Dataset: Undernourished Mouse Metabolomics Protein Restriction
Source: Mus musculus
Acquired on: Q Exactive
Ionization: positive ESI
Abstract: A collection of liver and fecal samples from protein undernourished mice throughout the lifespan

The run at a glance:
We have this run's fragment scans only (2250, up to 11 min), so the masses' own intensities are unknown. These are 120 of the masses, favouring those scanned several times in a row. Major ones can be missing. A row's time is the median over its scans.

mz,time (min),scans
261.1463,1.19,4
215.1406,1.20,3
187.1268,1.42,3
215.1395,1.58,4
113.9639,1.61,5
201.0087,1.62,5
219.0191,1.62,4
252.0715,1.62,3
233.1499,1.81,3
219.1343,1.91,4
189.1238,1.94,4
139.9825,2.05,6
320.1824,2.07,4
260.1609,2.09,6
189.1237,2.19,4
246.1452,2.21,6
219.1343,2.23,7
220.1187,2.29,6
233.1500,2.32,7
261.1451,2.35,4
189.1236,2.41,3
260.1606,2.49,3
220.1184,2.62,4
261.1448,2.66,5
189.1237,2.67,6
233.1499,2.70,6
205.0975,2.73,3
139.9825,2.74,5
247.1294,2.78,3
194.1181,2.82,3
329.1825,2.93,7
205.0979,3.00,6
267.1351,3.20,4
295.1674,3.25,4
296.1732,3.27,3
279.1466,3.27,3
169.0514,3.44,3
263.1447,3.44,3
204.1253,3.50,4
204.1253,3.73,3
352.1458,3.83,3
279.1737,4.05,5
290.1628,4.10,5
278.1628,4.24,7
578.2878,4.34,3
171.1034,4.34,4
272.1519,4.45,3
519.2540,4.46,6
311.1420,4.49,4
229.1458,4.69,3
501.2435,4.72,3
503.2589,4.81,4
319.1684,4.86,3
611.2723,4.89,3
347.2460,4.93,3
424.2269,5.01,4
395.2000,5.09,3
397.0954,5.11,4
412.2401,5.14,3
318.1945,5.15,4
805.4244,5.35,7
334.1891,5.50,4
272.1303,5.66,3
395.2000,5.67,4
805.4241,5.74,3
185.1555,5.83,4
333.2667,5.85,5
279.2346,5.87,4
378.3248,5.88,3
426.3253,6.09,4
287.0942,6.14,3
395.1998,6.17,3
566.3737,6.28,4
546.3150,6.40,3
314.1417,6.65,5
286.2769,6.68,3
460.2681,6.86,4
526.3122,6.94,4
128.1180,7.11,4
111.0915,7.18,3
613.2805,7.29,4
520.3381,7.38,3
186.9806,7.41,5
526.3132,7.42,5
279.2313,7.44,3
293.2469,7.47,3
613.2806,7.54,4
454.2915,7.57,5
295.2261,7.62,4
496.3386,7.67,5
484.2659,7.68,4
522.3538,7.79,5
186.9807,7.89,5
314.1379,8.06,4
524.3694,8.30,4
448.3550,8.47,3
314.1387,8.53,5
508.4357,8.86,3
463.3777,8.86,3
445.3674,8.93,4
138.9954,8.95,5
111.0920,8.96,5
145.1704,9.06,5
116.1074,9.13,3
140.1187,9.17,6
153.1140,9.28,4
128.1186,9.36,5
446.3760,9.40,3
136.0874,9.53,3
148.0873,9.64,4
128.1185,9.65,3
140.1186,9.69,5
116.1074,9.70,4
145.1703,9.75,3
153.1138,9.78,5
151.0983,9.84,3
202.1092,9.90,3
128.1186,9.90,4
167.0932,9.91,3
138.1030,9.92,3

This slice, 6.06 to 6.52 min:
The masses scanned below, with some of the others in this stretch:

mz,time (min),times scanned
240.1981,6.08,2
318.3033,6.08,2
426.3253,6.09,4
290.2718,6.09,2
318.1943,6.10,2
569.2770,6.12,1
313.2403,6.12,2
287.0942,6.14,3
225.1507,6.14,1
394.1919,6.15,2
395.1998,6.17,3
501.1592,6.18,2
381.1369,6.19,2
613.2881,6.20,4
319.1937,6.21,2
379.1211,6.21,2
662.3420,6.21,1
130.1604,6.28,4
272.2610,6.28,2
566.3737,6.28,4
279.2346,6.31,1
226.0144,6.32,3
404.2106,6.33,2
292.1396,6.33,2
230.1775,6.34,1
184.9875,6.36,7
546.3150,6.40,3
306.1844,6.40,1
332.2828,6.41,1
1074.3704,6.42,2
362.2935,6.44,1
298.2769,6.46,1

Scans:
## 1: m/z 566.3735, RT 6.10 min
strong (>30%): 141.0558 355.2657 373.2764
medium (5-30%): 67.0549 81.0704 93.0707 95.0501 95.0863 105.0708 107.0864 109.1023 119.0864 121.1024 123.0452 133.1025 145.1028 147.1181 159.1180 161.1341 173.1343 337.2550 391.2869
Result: Ion C31H52NO8+, likely [M+NH4]+ of C31H48O8; structure open. (p = 0.81).
Peak assignments: 391.2869 C24H39O4+ loss of C7H13NO4 | 373.2764 C24H37O3+ loss of C7H15NO5 | 355.2657 C24H35O2+ | 337.2550 C17H37O6+ | 173.1343 C13H17+ | 161.1341 C12H17+ | 159.1180 C12H15+ | 147.1181 C11H15+ | 145.1028 C11H13+ | 141.0558 C7H9O3+ | 133.1025 C10H13+ | 123.0452 C7H7O2+ | 121.1024 C9H13+ | 119.0864 C9H11+ | 109.1023 C8H13+ | 107.0864 C8H11+ | 105.0708 C8H9+ | 95.0863 C7H11+ | 95.0501 C6H7O+ | 93.0707 C7H9+ | 81.0704 C6H9+ | 67.0549 C5H7+

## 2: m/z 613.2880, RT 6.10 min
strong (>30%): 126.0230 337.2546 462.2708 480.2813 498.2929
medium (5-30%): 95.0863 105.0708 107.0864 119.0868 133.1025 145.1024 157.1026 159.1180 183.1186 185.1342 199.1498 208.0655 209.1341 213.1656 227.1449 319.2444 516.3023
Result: Tentatively 3-Sulfocholyltaurine, CC(CCC(=O)NCCS(=O)(=O)O)C1CCC2C3C(O)CC4CC(OS(=O)(=O)O)CCC4(C)C3CC(O)C12C or a related isomer (C26H45NO10S2, [M+NH4]+). (p = 0.52). Likely class: Steroids and steroid derivatives.
Peak assignments: 516.3023 C26H46NO7S+ loss of H3NO3S | 498.2929 C23H48NO6S2+ loss of C3HNO4 | 208.0655 C7H14NO4S+ | 159.1180 C12H15+ | 157.1026 C12H13+ | 145.1024 C11H13+ | 133.1025 C10H13+ | 126.0230 C2H8NO3S+ | 119.0868 C9H11+ | 107.0864 C8H11+ | 105.0708 C8H9+ | 95.0863 C7H11+
Chance of each structure for C26H45NO10S2 [M+NH4]+: 3-Sulfocholyltaurine, CC(CCC(=O)NCCS(=O)(=O)O)C1CCC2C3C(O)CC4CC(OS(=O)(=O)O)CCC4(C)C3CC(O)C12C (0.26) | CC(CCC(=O)NCCS(=O)(=O)O)C1CCC2C3C(OS(=O)(=O)O)CC4CC(O)CCC4(C)C3CC(O)C12C (0.16) | other (0.58)

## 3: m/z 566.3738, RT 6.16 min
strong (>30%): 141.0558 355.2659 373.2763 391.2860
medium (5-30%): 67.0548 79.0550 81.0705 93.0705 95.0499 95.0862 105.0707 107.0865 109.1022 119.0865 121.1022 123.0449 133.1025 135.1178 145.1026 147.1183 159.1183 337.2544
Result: Ion C31H52NO8+, likely [M+NH4]+ of C31H48O8; structure open. A better scan would help confirm this. (p = 0.72).
Peak assignments: 391.2860 C24H39O4+ loss of C7H13NO4 | 373.2763 C24H37O3+ loss of C7H15NO5 | 355.2659 C24H35O2+ | 159.1183 C12H15+ | 147.1183 C11H15+ | 145.1026 C11H13+ | 141.0558 C7H9O3+ | 135.1178 C10H15+ | 133.1025 C10H13+ | 123.0449 C7H7O2+ | 121.1022 C9H13+ | 119.0865 C9H11+ | 109.1022 C8H13+ | 107.0865 C8H11+ | 105.0707 C8H9+ | 95.0862 C7H11+ | 95.0499 C6H7O+ | 93.0705 C7H9+ | 81.0705 C6H9+ | 79.0550 C6H7+ | 67.0548 C5H7+

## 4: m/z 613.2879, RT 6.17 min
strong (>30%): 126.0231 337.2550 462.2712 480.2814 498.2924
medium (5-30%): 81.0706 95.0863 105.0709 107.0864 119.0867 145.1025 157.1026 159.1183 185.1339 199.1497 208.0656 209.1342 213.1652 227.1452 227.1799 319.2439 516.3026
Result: Tentatively 3-Sulfocholyltaurine, CC(CCC(=O)NCCS(=O)(=O)O)C1CCC2C3C(O)CC4CC(OS(=O)(=O)O)CCC4(C)C3CC(O)C12C or a related isomer (C26H45NO10S2, [M+NH4]+). (p = 0.52). Likely class: Steroids and steroid derivatives.
Peak assignments: 516.3026 C26H46NO7S+ loss of H3NO3S | 498.2924 C23H48NO6S2+ loss of C3HNO4 | 227.1799 C17H23+ | 208.0656 C7H14NO4S+ | 185.1339 C14H17+ | 159.1183 C12H15+ | 157.1026 C12H13+ | 145.1025 C11H13+ | 126.0231 C2H8NO3S+ | 119.0867 C9H11+ | 107.0864 C8H11+ | 105.0709 C8H9+ | 95.0863 C7H11+ | 81.0706 C6H9+
Chance of each structure for C26H45NO10S2 [M+NH4]+: 3-Sulfocholyltaurine, CC(CCC(=O)NCCS(=O)(=O)O)C1CCC2C3C(O)CC4CC(OS(=O)(=O)O)CCC4(C)C3CC(O)C12C (0.26) | CC(CCC(=O)NCCS(=O)(=O)O)C1CCC2C3C(OS(=O)(=O)O)CC4CC(O)CCC4(C)C3CC(O)C12C (0.16) | other (0.58)

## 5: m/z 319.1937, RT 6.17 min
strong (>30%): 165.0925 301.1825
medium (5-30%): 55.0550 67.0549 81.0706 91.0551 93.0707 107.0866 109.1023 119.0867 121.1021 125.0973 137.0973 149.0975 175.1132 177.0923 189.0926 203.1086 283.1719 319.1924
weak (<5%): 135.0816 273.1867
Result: Ion C19H27O4+, likely [M+H]+ of C19H26O4; structure open. A better scan would help confirm this. (p = 0.71).
Peak assignments: 319.1924 precursor | 301.1825 C19H25O3+ loss of H2O | 283.1719 C19H23O2+ loss of 2 H2O | 273.1867 C18H25O2+ loss of CH2O2 | 203.1086 C13H15O2+ loss of C6H12O2 | 189.0926 C12H13O2+ loss of C7H14O2 | 177.0923 C11H13O2+ loss of C8H14O2 | 175.1132 C12H15O+ loss of C7H12O3 | 165.0925 C10H13O2+ loss of C9H14O2 | 149.0975 C10H13O+ loss of C9H14O3 | 137.0973 C9H13O+ loss of C10H14O3 | 135.0816 C9H11O+ loss of C10H16O3 | 125.0973 C8H13O+ loss of C11H14O3 | 121.1021 C9H13+ loss of C10H14O4 | 119.0867 C9H11+ | 109.1023 C8H13+ | 107.0866 C8H11+ | 93.0707 C7H9+ | 91.0551 C7H7+ | 81.0706 C6H9+ | 67.0549 C5H7+ | 55.0550 C4H7+

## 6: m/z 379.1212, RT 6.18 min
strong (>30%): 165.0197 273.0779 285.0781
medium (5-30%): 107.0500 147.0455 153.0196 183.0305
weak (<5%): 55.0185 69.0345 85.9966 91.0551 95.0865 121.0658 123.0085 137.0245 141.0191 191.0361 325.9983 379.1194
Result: Ion C22H19O6+, likely [M+H]+ of C22H18O6; structure open. A better scan would help confirm this. (p = 0.87).
Peak assignments: 379.1194 precursor | 285.0781 C16H13O5+ loss of C6H6O | 273.0779 C15H13O5+ loss of C7H6O | 183.0305 C8H7O5+ loss of C14H12O | 165.0197 C8H5O4+ | 153.0196 C7H5O4+ | 147.0455 C9H7O2+ | 107.0500 C7H7O+
Chance of each structure for C22H18O6 [M+H]+: Phelligrin A, O=C1CC(c2ccc(O)cc2)Oc2cc(O)c(Cc3ccccc3O)c(O)c21 (0.13) | O=C1CC(c2ccc(O)cc2)Oc2c(Cc3ccc(O)cc3)c(O)cc(O)c21 (0.04) | O=C1CC(c2ccc(O)cc2)Oc2c(Cc3ccccc3O)c(O)cc(O)c21 (in silico) (0.03) | other (0.80)

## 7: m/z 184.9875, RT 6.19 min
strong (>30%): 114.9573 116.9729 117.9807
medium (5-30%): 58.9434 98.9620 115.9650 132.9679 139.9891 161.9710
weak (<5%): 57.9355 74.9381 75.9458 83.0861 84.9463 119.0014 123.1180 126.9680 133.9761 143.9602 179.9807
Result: Reads as inorganic or metal-containing ion. (p = 0.80)

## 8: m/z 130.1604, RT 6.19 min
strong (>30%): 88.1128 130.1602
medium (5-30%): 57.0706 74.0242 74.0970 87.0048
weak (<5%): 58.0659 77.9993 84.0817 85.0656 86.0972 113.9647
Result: Best ion formula, uncertain: C8H20N+. A better scan would help confirm this. (p = 0.73).
Peak assignments: 130.1602 precursor | 88.1128 C5H14N+ loss of C3H6 | 86.0972 C5H12N+ loss of C3H8 | 74.0970 C4H12N+ loss of C4H8 | 57.0706 C4H9+ loss of C4H11N

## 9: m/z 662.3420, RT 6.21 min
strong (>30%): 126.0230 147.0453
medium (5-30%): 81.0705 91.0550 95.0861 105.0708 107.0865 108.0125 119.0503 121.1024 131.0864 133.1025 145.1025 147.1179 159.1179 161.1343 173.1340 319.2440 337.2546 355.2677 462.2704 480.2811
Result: Ion C35H52NO9S+, likely [M+H]+ of C35H51NO9S; structure open. A better scan would help confirm this. (p = 0.75).
Peak assignments: 480.2811 C26H42NO5S+ loss of C9H10O4 | 173.1340 C13H17+ | 159.1179 C12H15+ | 147.1179 C11H15+ | 147.0453 C9H7O2+ | 145.1025 C11H13+ | 133.1025 C10H13+ | 131.0864 C10H11+ | 126.0230 C2H8NO3S+ | 121.1024 C9H13+ | 119.0503 C8H7O+ | 108.0125 C2H6NO2S+ | 107.0865 C8H11+ | 105.0708 C8H9+ | 95.0861 C7H11+ | 91.0550 C7H7+ | 81.0705 C6H9+

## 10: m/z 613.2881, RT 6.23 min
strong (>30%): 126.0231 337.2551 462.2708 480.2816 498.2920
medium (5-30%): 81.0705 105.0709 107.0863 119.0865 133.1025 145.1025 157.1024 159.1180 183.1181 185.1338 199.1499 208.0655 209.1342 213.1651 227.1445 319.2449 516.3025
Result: Tentatively 3-Sulfocholyltaurine, CC(CCC(=O)NCCS(=O)(=O)O)C1CCC2C3C(O)CC4CC(OS(=O)(=O)O)CCC4(C)C3CC(O)C12C or a related isomer (C26H45NO10S2, [M+NH4]+). (p = 0.52). Likely class: Steroids and steroid derivatives.
Peak assignments: 516.3025 C26H46NO7S+ loss of H3NO3S | 498.2920 C23H48NO6S2+ loss of C3HNO4 | 208.0655 C7H14NO4S+ | 185.1338 C14H17+ | 183.1181 C14H15+ | 159.1180 C12H15+ | 157.1024 C12H13+ | 145.1025 C11H13+ | 133.1025 C10H13+ | 126.0231 C2H8NO3S+ | 119.0865 C9H11+ | 107.0863 C8H11+ | 105.0709 C8H9+ | 81.0705 C6H9+
Chance of each structure for C26H45NO10S2 [M+NH4]+: 3-Sulfocholyltaurine, CC(CCC(=O)NCCS(=O)(=O)O)C1CCC2C3C(O)CC4CC(OS(=O)(=O)O)CCC4(C)C3CC(O)C12C (0.26) | CC(CCC(=O)NCCS(=O)(=O)O)C1CCC2C3C(OS(=O)(=O)O)CC4CC(O)CCC4(C)C3CC(O)C12C (0.16) | other (0.58)

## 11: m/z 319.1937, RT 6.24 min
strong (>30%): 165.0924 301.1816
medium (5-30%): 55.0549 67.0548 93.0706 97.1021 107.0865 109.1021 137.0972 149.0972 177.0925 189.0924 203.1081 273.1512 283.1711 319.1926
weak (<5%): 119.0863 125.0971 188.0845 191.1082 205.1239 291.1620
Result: Best ion formula, uncertain: C19H27O4+. A better scan would help confirm this. (p = 0.81).
Peak assignments: 319.1926 precursor | 301.1816 C19H25O3+ loss of H2O | 283.1711 C19H23O2+ loss of 2 H2O | 273.1512 C17H21O3+ loss of C2H6O | 203.1081 C13H15O2+ loss of C6H12O2 | 191.1082 C12H15O2+ loss of C7H12O2 | 189.0924 C12H13O2+ loss of C7H14O2 | 177.0925 C11H13O2+ loss of C8H14O2 | 165.0924 C10H13O2+ loss of C9H14O2 | 149.0972 C10H13O+ loss of C9H14O3 | 137.0972 C9H13O+ loss of C10H14O3 | 125.0971 C8H13O+ loss of C11H14O3 | 109.1021 C8H13+ | 107.0865 C8H11+ | 97.1021 C7H13+ | 93.0706 C7H9+ | 67.0548 C5H7+ | 55.0549 C4H7+

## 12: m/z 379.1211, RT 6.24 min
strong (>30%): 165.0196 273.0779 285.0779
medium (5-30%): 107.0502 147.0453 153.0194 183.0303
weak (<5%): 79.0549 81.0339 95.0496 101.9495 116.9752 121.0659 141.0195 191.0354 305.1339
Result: Ion C22H19O6+, likely [M+H]+ of C22H18O6; structure open. A better scan would help confirm this. (p = 0.82).
Peak assignments: 285.0779 C16H13O5+ loss of C6H6O | 273.0779 C15H13O5+ loss of C7H6O | 191.0354 C10H7O4+ loss of C12H12O2 | 183.0303 C8H7O5+ loss of C14H12O | 165.0196 C8H5O4+ | 153.0194 C7H5O4+ | 147.0453 C9H7O2+ | 141.0195 C6H5O4+ | 121.0659 C8H9O+ | 107.0502 C7H7O+
Chance of each structure for C22H18O6 [M+H]+: Phelligrin A, O=C1CC(c2ccc(O)cc2)Oc2cc(O)c(Cc3ccccc3O)c(O)c21 (0.13) | O=C1CC(c2ccc(O)cc2)Oc2c(Cc3ccc(O)cc3)c(O)cc(O)c21 (0.04) | O=C1CC(c2ccc(O)cc2)Oc2c(Cc3ccccc3O)c(O)cc(O)c21 (in silico) (0.03) | other (0.80)

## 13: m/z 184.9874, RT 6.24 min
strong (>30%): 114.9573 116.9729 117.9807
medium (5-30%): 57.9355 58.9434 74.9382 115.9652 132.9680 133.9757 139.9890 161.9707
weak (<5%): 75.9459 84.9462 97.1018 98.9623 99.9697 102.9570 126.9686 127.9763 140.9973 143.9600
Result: Reads as inorganic or metal-containing ion. (p = 0.80)

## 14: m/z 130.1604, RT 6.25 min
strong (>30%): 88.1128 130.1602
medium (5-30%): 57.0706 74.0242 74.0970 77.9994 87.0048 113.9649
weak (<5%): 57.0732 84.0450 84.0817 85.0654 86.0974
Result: Best ion formula, uncertain: C8H20N+. A better scan would help confirm this. (p = 0.81).
Peak assignments: 130.1602 precursor | 88.1128 C5H14N+ loss of C3H6 | 86.0974 C5H12N+ loss of C3H8 | 74.0970 C4H12N+ loss of C4H8 | 57.0706 C4H9+ loss of C4H11N

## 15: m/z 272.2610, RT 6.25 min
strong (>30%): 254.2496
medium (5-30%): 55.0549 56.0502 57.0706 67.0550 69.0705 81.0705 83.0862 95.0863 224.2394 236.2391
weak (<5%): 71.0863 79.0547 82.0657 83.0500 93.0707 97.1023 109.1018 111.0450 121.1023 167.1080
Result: Best ion formula, uncertain: C16H34NO2+. A better scan would help confirm this. (p = 0.64).
Peak assignments: 254.2496 C16H32NO+ loss of H2O | 236.2391 C16H30N+ loss of 2 H2O | 224.2394 C15H30N+ loss of CH4O2 | 95.0863 C7H11+ | 93.0707 C7H9+ | 83.0862 C6H11+ loss of C10H23NO2 | 81.0705 C6H9+ | 79.0547 C6H7+ | 69.0705 C5H9+ | 67.0550 C5H7+ | 57.0706 C4H9+ | 56.0502 C3H6N+ | 55.0549 C4H7+
Chance of each structure for C16H33NO2 [M+H]+: 3-dehydrohexadecasphinganine, CCCCCCCCCCCCCC(=O)C(N)CO (0.07) | CCCCCCCCCCC1CCC(O)C(CO)N1 (in silico) (0.03) | 2-dodecyl-4-(hydroxymethyl)azetidin-3-ol, CCCCCCCCCCCCC1NC(CO)C1O (0.03) | other (0.87)

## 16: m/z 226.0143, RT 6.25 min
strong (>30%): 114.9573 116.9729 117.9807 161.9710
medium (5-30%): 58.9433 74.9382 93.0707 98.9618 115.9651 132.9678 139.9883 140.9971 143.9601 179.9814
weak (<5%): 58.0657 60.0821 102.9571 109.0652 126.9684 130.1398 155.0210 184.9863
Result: Reads as inorganic or metal-containing ion. (p = 0.80)

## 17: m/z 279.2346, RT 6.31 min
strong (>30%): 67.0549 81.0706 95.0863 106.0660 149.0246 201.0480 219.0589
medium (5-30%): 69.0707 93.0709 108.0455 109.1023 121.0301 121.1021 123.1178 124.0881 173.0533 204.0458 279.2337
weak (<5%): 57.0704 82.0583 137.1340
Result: Ion formula C18H31O2+; adduct and structure open.

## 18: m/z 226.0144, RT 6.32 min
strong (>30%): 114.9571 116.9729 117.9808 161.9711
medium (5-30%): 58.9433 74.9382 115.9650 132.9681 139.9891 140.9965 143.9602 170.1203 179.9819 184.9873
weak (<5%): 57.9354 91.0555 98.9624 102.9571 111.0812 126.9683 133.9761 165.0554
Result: Reads as inorganic or metal-containing ion. (p = 0.80)

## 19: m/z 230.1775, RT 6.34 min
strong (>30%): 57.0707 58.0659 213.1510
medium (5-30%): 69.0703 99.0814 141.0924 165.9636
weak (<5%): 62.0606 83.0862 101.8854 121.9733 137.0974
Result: Best ion formula, uncertain: C12H24NO3+. A better scan would help confirm this. (p = 0.62).
Peak assignments: 213.1510 C12H21O3+ loss of NH3 | 141.0924 C8H13O2+ loss of C4H11NO | 137.0974 C9H13O+ | 99.0814 C6H11O+ loss of C6H13NO2 | 83.0862 C6H11+ loss of C6H13NO3 | 69.0703 C5H9+ loss of C7H15NO3 | 57.0707 C4H9+ loss of C8H15NO3

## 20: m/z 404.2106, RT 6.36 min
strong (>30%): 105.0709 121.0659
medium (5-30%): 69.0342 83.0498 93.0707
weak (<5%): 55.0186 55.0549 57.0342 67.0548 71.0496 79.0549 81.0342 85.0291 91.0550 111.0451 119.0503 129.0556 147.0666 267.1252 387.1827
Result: Tentatively Prazobind, COc1cc2nc(N3CCN(C(=O)C4=CC5C=CC4CC5)CC3)nc(N)c2cc1OC or a related isomer (C23H27N5O3, [M+H-H2O]+). A better scan would help confirm this. (p = 0.59).
Peak assignments: 147.0666 C7H7N4+ | 121.0659 C8H9O+ | 105.0709 C8H9+ | 93.0707 C7H9+ | 91.0550 C7H7+ | 83.0498 C5H7O+ | 69.0342 C4H5O+
Chance of each structure for C23H27N5O3 [M+H-H2O]+: Prazobind, COc1cc2nc(N3CCN(C(=O)C4=CC5C=CC4CC5)CC3)nc(N)c2cc1OC (0.25) | other (0.75)

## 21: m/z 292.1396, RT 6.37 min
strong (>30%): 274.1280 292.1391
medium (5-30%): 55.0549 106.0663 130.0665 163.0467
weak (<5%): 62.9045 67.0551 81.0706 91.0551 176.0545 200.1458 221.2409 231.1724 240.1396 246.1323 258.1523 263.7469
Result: Best ion formula, uncertain: C16H22NO2S+. A better scan would help confirm this. (p = 0.88).
Peak assignments: 292.1391 precursor | 274.1280 C16H20NOS+ loss of H2O | 258.1523 C16H20NO2+ loss of H2S | 246.1323 C15H20NS+ loss of CH2O2 | 176.0545 C10H10NS+ loss of C6H12O2 | 130.0665 C9H8N+ loss of C7H14O2S | 106.0663 C7H8N+ loss of C9H14O2S | 91.0551 C7H7+ | 81.0706 C6H9+ | 55.0549 C4H7+

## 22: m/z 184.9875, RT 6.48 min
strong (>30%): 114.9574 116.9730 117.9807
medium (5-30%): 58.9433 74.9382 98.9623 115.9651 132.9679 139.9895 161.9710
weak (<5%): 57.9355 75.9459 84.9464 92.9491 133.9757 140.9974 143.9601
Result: Reads as inorganic or metal-containing ion. (p = 0.80)

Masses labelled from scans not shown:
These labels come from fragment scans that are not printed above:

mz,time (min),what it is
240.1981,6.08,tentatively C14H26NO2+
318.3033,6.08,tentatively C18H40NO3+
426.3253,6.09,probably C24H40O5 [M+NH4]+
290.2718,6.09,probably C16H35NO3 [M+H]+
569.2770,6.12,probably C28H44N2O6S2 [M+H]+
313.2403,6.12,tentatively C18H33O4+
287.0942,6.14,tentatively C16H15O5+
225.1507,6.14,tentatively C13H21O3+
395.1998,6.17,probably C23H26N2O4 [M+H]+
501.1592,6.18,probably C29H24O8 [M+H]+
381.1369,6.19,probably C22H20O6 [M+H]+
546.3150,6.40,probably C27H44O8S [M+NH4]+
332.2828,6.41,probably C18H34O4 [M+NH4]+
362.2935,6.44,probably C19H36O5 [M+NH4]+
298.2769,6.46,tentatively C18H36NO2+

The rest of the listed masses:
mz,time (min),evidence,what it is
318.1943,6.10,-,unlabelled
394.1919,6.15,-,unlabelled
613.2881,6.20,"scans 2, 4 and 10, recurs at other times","tentatively 3-Sulfocholyltaurine or an isomer, C26H45NO10S2 [M+NH4]+ (perhaps background, or a peak's tail)"
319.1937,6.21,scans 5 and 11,probably C19H26O4 [M+H]+
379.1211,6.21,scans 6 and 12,probably C22H18O6 [M+H]+
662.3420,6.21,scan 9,probably C35H51NO9S [M+H]+
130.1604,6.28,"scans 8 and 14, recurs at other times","tentatively C8H20N+ (perhaps background, or a peak's tail)"
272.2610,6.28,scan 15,tentatively C16H34NO2+
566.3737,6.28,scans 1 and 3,probably C31H48O8 [M+NH4]+
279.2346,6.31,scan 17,probably C18H31O2+
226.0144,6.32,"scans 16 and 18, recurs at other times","probably an inorganic or metal-containing ion (perhaps background, or a peak's tail)"
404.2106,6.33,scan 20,"tentatively Prazobind or an isomer, C23H27N5O3 [M+H-H2O]+"
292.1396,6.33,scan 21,tentatively C16H22NO2S+
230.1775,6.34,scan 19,tentatively C12H24NO3+
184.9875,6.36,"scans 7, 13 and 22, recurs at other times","probably an inorganic or metal-containing ion (perhaps background, or a peak's tail)"
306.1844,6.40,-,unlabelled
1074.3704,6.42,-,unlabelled